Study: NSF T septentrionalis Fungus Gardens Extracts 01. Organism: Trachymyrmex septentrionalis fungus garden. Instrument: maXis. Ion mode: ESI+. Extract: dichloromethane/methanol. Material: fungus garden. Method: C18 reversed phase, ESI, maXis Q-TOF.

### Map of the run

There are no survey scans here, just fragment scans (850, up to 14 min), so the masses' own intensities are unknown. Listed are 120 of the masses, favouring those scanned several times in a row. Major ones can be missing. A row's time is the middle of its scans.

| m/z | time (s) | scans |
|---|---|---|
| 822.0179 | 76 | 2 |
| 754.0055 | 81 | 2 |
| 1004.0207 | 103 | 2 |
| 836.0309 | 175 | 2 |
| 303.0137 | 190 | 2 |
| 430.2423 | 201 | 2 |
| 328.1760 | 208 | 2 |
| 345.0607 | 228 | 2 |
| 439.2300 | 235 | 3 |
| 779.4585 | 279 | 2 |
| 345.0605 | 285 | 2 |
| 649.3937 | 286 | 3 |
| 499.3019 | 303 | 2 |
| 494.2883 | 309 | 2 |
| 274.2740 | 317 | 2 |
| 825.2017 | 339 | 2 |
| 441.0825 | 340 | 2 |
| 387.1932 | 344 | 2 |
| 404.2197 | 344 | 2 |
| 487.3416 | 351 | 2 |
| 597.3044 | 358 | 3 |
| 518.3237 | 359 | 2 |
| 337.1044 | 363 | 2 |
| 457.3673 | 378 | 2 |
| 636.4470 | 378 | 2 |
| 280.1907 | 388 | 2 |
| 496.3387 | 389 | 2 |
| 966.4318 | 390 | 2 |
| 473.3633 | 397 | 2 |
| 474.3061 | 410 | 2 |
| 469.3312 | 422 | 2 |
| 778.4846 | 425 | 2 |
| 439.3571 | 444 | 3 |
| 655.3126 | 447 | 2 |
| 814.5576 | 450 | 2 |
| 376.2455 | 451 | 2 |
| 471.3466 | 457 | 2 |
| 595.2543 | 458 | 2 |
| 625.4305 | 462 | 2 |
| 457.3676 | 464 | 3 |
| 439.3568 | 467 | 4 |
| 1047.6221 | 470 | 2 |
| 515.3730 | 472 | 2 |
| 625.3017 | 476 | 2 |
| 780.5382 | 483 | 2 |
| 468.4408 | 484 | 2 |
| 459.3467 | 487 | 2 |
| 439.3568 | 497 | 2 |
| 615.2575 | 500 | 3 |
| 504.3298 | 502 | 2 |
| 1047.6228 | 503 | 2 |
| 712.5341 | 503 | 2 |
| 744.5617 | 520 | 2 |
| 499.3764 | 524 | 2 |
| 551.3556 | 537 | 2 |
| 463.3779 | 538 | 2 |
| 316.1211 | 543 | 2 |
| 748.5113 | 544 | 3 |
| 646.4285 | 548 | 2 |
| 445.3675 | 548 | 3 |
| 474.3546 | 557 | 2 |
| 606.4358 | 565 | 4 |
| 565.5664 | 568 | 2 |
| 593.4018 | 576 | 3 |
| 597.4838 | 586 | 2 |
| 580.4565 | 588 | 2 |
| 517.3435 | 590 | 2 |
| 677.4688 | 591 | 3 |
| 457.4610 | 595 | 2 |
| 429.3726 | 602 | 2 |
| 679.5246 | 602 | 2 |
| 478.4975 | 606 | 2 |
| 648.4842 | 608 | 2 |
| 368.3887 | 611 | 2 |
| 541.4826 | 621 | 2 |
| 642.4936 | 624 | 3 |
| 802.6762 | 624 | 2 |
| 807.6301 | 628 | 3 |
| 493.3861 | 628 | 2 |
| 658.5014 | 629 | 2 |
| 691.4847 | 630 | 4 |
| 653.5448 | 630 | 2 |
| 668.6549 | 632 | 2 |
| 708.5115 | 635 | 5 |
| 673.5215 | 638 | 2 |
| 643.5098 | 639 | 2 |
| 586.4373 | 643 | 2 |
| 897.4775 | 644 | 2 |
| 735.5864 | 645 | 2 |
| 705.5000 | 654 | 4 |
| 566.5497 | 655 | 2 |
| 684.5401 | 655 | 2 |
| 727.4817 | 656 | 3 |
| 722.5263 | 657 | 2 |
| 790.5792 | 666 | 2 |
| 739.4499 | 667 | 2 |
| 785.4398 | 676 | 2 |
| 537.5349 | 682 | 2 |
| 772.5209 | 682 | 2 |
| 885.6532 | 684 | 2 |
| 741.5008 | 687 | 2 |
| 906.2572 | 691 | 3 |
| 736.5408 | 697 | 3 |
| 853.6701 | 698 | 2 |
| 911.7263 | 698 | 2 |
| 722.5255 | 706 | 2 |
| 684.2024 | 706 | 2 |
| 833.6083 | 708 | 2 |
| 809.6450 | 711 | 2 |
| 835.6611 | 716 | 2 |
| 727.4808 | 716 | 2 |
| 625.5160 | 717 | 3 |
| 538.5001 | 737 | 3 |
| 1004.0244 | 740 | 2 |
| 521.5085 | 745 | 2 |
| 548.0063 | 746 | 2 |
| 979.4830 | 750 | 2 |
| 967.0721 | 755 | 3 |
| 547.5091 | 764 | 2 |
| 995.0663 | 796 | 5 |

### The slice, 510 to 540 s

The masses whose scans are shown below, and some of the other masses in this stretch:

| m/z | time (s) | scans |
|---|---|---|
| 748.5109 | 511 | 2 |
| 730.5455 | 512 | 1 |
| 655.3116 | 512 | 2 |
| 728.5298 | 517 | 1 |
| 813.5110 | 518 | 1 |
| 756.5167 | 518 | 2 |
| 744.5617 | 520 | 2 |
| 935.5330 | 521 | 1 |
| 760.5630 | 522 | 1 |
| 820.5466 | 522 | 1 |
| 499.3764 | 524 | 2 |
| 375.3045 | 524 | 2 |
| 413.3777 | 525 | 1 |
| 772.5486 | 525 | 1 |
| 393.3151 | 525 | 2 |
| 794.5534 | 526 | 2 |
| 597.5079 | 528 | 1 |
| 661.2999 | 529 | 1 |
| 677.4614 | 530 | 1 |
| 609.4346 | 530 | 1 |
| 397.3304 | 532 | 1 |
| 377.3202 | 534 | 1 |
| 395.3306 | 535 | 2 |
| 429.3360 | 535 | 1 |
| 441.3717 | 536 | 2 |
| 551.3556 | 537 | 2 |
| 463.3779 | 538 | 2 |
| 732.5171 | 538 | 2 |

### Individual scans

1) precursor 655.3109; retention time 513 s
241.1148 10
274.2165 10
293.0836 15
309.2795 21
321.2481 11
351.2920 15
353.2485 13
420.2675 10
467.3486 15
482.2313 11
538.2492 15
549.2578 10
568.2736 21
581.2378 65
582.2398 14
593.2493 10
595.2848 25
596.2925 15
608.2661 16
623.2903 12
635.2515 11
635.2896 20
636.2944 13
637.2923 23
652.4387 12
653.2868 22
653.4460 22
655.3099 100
Tentative composition C37H43N4O7+. This scan alone may not settle the call.

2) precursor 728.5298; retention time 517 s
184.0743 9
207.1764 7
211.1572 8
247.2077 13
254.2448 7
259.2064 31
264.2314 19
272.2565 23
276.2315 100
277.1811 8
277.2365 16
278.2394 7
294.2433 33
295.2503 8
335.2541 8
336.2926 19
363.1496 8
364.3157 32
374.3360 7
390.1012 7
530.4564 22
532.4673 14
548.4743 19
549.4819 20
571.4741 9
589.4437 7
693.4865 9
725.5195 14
Tentatively the lipid HexCer 34:3;O4 (C40H73NO10, [M+H]+).
Peak assignments: 259.2064 C18H27O+; 264.2314 C17H30NO+; 276.2315 C18H30NO+; 294.2433 C18H32NO2+; 530.4564 C34H60NO3+; 571.4741 C37H63O4+

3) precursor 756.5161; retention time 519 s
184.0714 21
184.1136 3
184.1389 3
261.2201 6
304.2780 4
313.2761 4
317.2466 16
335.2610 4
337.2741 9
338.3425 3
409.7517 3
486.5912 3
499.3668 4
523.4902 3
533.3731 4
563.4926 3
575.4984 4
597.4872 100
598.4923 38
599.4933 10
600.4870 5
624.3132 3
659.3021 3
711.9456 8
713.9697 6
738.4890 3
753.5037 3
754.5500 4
Tentative composition C41H75NO9P+.
Peak assignments: 261.2201 C18H29O+; 317.2466 C21H33O2+; 337.2741 C21H37O3+

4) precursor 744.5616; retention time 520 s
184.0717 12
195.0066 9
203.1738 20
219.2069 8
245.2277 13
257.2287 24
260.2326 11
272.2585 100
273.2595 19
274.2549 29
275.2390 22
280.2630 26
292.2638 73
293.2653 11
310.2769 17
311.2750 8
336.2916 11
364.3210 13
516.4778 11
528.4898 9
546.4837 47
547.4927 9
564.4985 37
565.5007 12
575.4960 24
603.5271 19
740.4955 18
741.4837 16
Tentative composition C41H78NO10+. This scan alone may not settle the call.
Peak assignments: 272.2585 C16H34NO2+; 280.2630 C18H34NO+; 292.2638 C19H34NO+; 364.3210 C23H42NO2+; 516.4778 C34H62NO2+; 547.4927 C32H67O6+; 564.4985 C35H66NO4+

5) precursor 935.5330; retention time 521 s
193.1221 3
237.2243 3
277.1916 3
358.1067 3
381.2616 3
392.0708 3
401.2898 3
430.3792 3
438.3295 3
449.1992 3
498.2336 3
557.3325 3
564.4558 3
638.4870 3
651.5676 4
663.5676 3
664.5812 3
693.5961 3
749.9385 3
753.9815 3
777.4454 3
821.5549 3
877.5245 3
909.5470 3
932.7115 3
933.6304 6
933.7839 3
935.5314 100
Tentative composition C48H80NaO16+. Another ion of the same compound would help confirm this.
Peak assignments: 193.1221 C12H17O2+; 392.0708 C16H17NaO10+•; 401.2898 C22H41O6+; 557.3325 C29H49O10+; 564.4558 C38H60O3+•; 877.5245 C46H78NaO14+ (C2H2O2 lost); 935.5314 precursor

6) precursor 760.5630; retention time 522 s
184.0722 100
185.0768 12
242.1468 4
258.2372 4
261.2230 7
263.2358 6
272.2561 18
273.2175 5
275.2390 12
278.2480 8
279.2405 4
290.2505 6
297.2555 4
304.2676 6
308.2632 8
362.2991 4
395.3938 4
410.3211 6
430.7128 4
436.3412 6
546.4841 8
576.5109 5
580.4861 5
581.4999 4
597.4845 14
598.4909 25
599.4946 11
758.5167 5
Tentative composition C45H79NO6P+.
Peak assignments: 184.0722 C5H15NO4P+; 263.2358 C18H31O+; 278.2480 C18H32NO+

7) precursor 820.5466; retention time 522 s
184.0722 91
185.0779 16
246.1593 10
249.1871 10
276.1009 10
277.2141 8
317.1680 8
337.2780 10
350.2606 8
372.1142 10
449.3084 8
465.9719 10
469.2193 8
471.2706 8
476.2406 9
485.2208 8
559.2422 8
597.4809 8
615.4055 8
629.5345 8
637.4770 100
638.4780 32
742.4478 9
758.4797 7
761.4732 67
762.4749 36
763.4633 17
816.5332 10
Tentative composition C44H80NNaO9P+.
Peak assignments: 276.1009 C18H14NO2+; 277.2141 C16H30NaO2+; 476.2406 C22H39NO8P+; 761.4732 C41H71NaO9P+ (C3H9N lost)

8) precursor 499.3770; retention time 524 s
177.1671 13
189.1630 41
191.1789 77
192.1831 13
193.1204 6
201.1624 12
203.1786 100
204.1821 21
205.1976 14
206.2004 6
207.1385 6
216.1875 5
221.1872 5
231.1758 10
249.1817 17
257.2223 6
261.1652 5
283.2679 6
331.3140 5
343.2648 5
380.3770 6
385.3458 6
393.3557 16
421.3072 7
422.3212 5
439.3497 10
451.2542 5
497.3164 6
The ion is C32H51O4+. Likely class: Prenol lipids.
Peak assignments: 189.1630 C14H21+; 191.1789 C14H23+; 203.1786 C15H23+; 207.1385 C13H19O2+; 385.3458 C27H45O+

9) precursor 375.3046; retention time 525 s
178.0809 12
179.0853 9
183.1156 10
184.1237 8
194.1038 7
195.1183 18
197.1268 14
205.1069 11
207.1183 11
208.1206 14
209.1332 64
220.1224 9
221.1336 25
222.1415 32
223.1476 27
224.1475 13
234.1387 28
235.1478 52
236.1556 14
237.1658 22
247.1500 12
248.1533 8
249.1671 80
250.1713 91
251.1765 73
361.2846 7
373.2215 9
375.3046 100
Tentative composition C28H39+. This scan alone may not settle the call.

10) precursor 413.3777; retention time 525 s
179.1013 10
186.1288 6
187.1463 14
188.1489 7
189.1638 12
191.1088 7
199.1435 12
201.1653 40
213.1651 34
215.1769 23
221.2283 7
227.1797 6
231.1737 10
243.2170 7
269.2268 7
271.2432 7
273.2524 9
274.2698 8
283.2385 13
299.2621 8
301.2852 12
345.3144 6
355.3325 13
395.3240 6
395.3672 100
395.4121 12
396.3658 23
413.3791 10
The ion is C29H49O+.

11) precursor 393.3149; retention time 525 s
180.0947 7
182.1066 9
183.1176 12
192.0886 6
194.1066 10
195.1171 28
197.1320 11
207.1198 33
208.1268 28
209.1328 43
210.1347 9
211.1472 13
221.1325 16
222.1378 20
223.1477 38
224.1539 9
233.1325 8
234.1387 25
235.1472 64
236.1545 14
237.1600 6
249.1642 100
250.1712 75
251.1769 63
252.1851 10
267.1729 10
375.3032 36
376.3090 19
Tentative composition C28H41O+.
Peak assignments: 183.1176 C14H15+; 195.1171 C15H15+; 197.1320 C15H17+; 209.1328 C16H17+; 211.1472 C16H19+; 221.1325 C17H17+; 223.1477 C17H19+; 235.1472 C18H19+; 249.1642 C19H21+; 250.1712 C19H22+•; 267.1729 C19H23O+; 375.3032 C28H39+ (H2O lost)

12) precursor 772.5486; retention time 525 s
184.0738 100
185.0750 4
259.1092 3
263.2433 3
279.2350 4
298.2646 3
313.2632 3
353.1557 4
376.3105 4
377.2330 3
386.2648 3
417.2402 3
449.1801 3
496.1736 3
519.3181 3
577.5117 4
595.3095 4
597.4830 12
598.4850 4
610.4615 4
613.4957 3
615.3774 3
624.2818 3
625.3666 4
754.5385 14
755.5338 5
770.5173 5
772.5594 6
Probably PC 34:3;O, C42H78NO9P, as [M+H]+.
Peak assignments: 184.0738 C5H15NO4P+; 597.4830 C32H70O7P+; 754.5385 C42H77NO8P+ (H2O lost)

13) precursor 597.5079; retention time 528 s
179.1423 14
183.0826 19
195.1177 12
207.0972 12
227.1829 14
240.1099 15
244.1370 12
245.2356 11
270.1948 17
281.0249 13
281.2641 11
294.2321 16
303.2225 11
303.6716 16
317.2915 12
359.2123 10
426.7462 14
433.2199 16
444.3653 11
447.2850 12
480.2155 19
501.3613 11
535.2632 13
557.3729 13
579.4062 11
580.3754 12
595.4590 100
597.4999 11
Tentative composition C36H69O6+. This scan alone may not settle the call. Much of the strong signal is not assigned to this ion.

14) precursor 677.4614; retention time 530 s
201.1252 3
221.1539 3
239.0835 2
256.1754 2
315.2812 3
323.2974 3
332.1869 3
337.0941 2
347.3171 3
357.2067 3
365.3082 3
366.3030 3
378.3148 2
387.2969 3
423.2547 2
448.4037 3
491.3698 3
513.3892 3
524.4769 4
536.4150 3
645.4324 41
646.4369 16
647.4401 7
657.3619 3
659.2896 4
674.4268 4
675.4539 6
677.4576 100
Tentative composition C37H66NaO9+. This scan alone may not settle the call.
Peak assignments: 201.1252 C12H18NaO+; 221.1539 C14H21O2+; 357.2067 C22H29O4+; 491.3698 C28H52NaO5+; 513.3892 C31H54NaO4+; 645.4324 C36H62NaO8+ (CH4O lost)

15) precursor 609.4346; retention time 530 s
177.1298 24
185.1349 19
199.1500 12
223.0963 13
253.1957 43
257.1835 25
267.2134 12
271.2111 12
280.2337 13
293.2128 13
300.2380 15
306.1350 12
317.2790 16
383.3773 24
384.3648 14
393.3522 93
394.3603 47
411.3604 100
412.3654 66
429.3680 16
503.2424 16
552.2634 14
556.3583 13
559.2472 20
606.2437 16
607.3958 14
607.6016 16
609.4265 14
Tentative composition C35H61O8+. Much of the strong signal is not assigned to this ion.

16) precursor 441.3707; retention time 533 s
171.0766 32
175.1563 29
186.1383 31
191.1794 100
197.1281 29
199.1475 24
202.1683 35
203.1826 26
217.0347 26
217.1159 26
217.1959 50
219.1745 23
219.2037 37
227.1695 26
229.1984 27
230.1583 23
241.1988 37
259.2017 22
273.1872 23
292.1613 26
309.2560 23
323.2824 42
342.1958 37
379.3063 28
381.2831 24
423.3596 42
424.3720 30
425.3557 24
Tentative composition C30H49O2+. Much of the strong signal is not assigned to this ion.

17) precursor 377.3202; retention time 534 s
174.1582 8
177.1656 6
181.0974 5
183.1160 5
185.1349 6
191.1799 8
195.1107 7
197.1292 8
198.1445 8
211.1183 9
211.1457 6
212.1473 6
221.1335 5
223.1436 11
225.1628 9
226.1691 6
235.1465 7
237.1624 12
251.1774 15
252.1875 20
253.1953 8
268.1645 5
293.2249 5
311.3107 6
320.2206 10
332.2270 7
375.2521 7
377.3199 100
Tentative composition C28H41+.

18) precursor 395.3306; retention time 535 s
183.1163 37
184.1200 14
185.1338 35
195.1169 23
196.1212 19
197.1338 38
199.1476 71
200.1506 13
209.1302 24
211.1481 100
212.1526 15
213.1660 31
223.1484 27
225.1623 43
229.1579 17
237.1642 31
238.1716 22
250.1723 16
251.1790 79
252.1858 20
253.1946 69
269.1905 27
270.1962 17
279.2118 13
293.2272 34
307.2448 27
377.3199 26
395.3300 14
The ion is C28H43O+.
Peak assignments: 183.1163 C14H15+; 195.1169 C15H15+; 199.1476 C15H19+; 211.1481 C16H19+; 223.1484 C17H19+; 229.1579 C16H21O+; 237.1642 C18H21+; 238.1716 C18H22+•; 250.1723 C19H22+•; 251.1790 C19H23+; 253.1946 C19H25+; 269.1905 C19H25O+; 279.2118 C21H27+; 293.2272 C22H29+; 377.3199 C28H41+ (H2O lost); 395.3300 precursor

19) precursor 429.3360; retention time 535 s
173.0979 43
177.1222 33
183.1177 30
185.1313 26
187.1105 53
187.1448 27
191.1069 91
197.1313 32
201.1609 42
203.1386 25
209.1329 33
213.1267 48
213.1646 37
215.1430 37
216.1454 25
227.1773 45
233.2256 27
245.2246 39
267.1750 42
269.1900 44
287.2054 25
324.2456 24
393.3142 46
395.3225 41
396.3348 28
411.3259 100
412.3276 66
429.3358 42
The ion is C28H45O3+.

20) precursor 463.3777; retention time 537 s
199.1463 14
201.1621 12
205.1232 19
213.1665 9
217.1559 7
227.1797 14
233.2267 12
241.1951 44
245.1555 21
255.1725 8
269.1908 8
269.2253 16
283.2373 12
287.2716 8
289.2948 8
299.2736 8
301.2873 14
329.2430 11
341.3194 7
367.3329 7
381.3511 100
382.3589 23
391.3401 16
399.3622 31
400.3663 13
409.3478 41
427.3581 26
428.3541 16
C29H51O4+; most likely C29H50O4 as [M+H]+. No structure assigned.
Peak assignments: 227.1797 C17H23+; 233.2267 C17H29+; 241.1951 C18H25+; 299.2736 C22H35+; 301.2873 C22H37+; 341.3194 C25H41+; 381.3511 C28H45+; 382.3589 C28H46+•; 399.3622 C28H47O+ (CH2O2 + H2O lost); 409.3478 C29H45O+ (3 H2O lost); 427.3581 C29H47O2+ (2 H2O lost)

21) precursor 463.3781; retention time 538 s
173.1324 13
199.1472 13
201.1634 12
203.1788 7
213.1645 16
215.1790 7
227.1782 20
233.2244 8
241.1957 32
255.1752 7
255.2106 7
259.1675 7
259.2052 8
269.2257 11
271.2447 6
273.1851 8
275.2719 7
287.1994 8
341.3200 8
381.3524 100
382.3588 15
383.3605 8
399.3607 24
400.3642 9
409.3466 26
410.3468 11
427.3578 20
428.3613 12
C29H51O4+; most likely C29H50O4 as [M+H]+. No structure assigned.
Peak assignments: 173.1324 C13H17+; 199.1472 C15H19+; 201.1634 C15H21+; 203.1788 C15H23+; 213.1645 C16H21+; 215.1790 C16H23+; 227.1782 C17H23+; 241.1957 C18H25+; 259.2052 C18H27O+; 275.2719 C20H35+; 341.3200 C25H41+; 381.3524 C28H45+; 382.3588 C28H46+•; 399.3607 C28H47O+ (CH2O2 + H2O lost); 409.3466 C29H45O+ (3 H2O lost); 427.3578 C29H47O2+ (2 H2O lost)

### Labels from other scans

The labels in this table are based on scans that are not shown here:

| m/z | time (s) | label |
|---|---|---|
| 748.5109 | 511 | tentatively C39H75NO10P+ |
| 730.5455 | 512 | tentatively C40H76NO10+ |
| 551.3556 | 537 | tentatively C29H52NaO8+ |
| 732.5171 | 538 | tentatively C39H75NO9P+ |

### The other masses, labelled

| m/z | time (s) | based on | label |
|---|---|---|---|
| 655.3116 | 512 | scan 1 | tentatively C37H43N4O7+ |
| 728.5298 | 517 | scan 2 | tentatively HexCer 34:3;O4, C40H73NO10 [M+H]+ |
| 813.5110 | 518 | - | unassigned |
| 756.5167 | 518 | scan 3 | tentatively C41H75NO9P+ |
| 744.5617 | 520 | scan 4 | tentatively C41H78NO10+ |
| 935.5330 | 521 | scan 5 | tentatively C48H80NaO16+ |
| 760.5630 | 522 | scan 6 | tentatively C45H79NO6P+ |
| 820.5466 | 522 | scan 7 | tentatively C44H80NNaO9P+ |
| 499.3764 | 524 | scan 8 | C32H51O4+ |
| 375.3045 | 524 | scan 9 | tentatively C28H39+ |
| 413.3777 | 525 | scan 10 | probably C29H49O+ |
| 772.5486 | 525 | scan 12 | likely PC 34:3;O, C42H78NO9P [M+H]+ |
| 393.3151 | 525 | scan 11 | tentatively C28H41O+ |
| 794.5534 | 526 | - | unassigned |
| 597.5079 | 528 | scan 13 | tentatively C36H69O6+ (the spectrum may be mixed) |
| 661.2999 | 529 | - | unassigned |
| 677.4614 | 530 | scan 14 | tentatively C37H66NaO9+ |
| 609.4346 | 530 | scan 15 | tentatively C35H61O8+ (the spectrum may be mixed) |
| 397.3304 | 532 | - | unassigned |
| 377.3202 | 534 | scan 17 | tentatively C28H41+ |
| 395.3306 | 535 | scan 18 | C28H43O+ |
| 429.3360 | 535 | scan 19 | probably C28H45O3+ |
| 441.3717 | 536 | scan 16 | tentatively C30H49O2+ (the spectrum may be mixed) |
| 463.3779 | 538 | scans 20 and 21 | probably C29H50O4 [M+H]+ |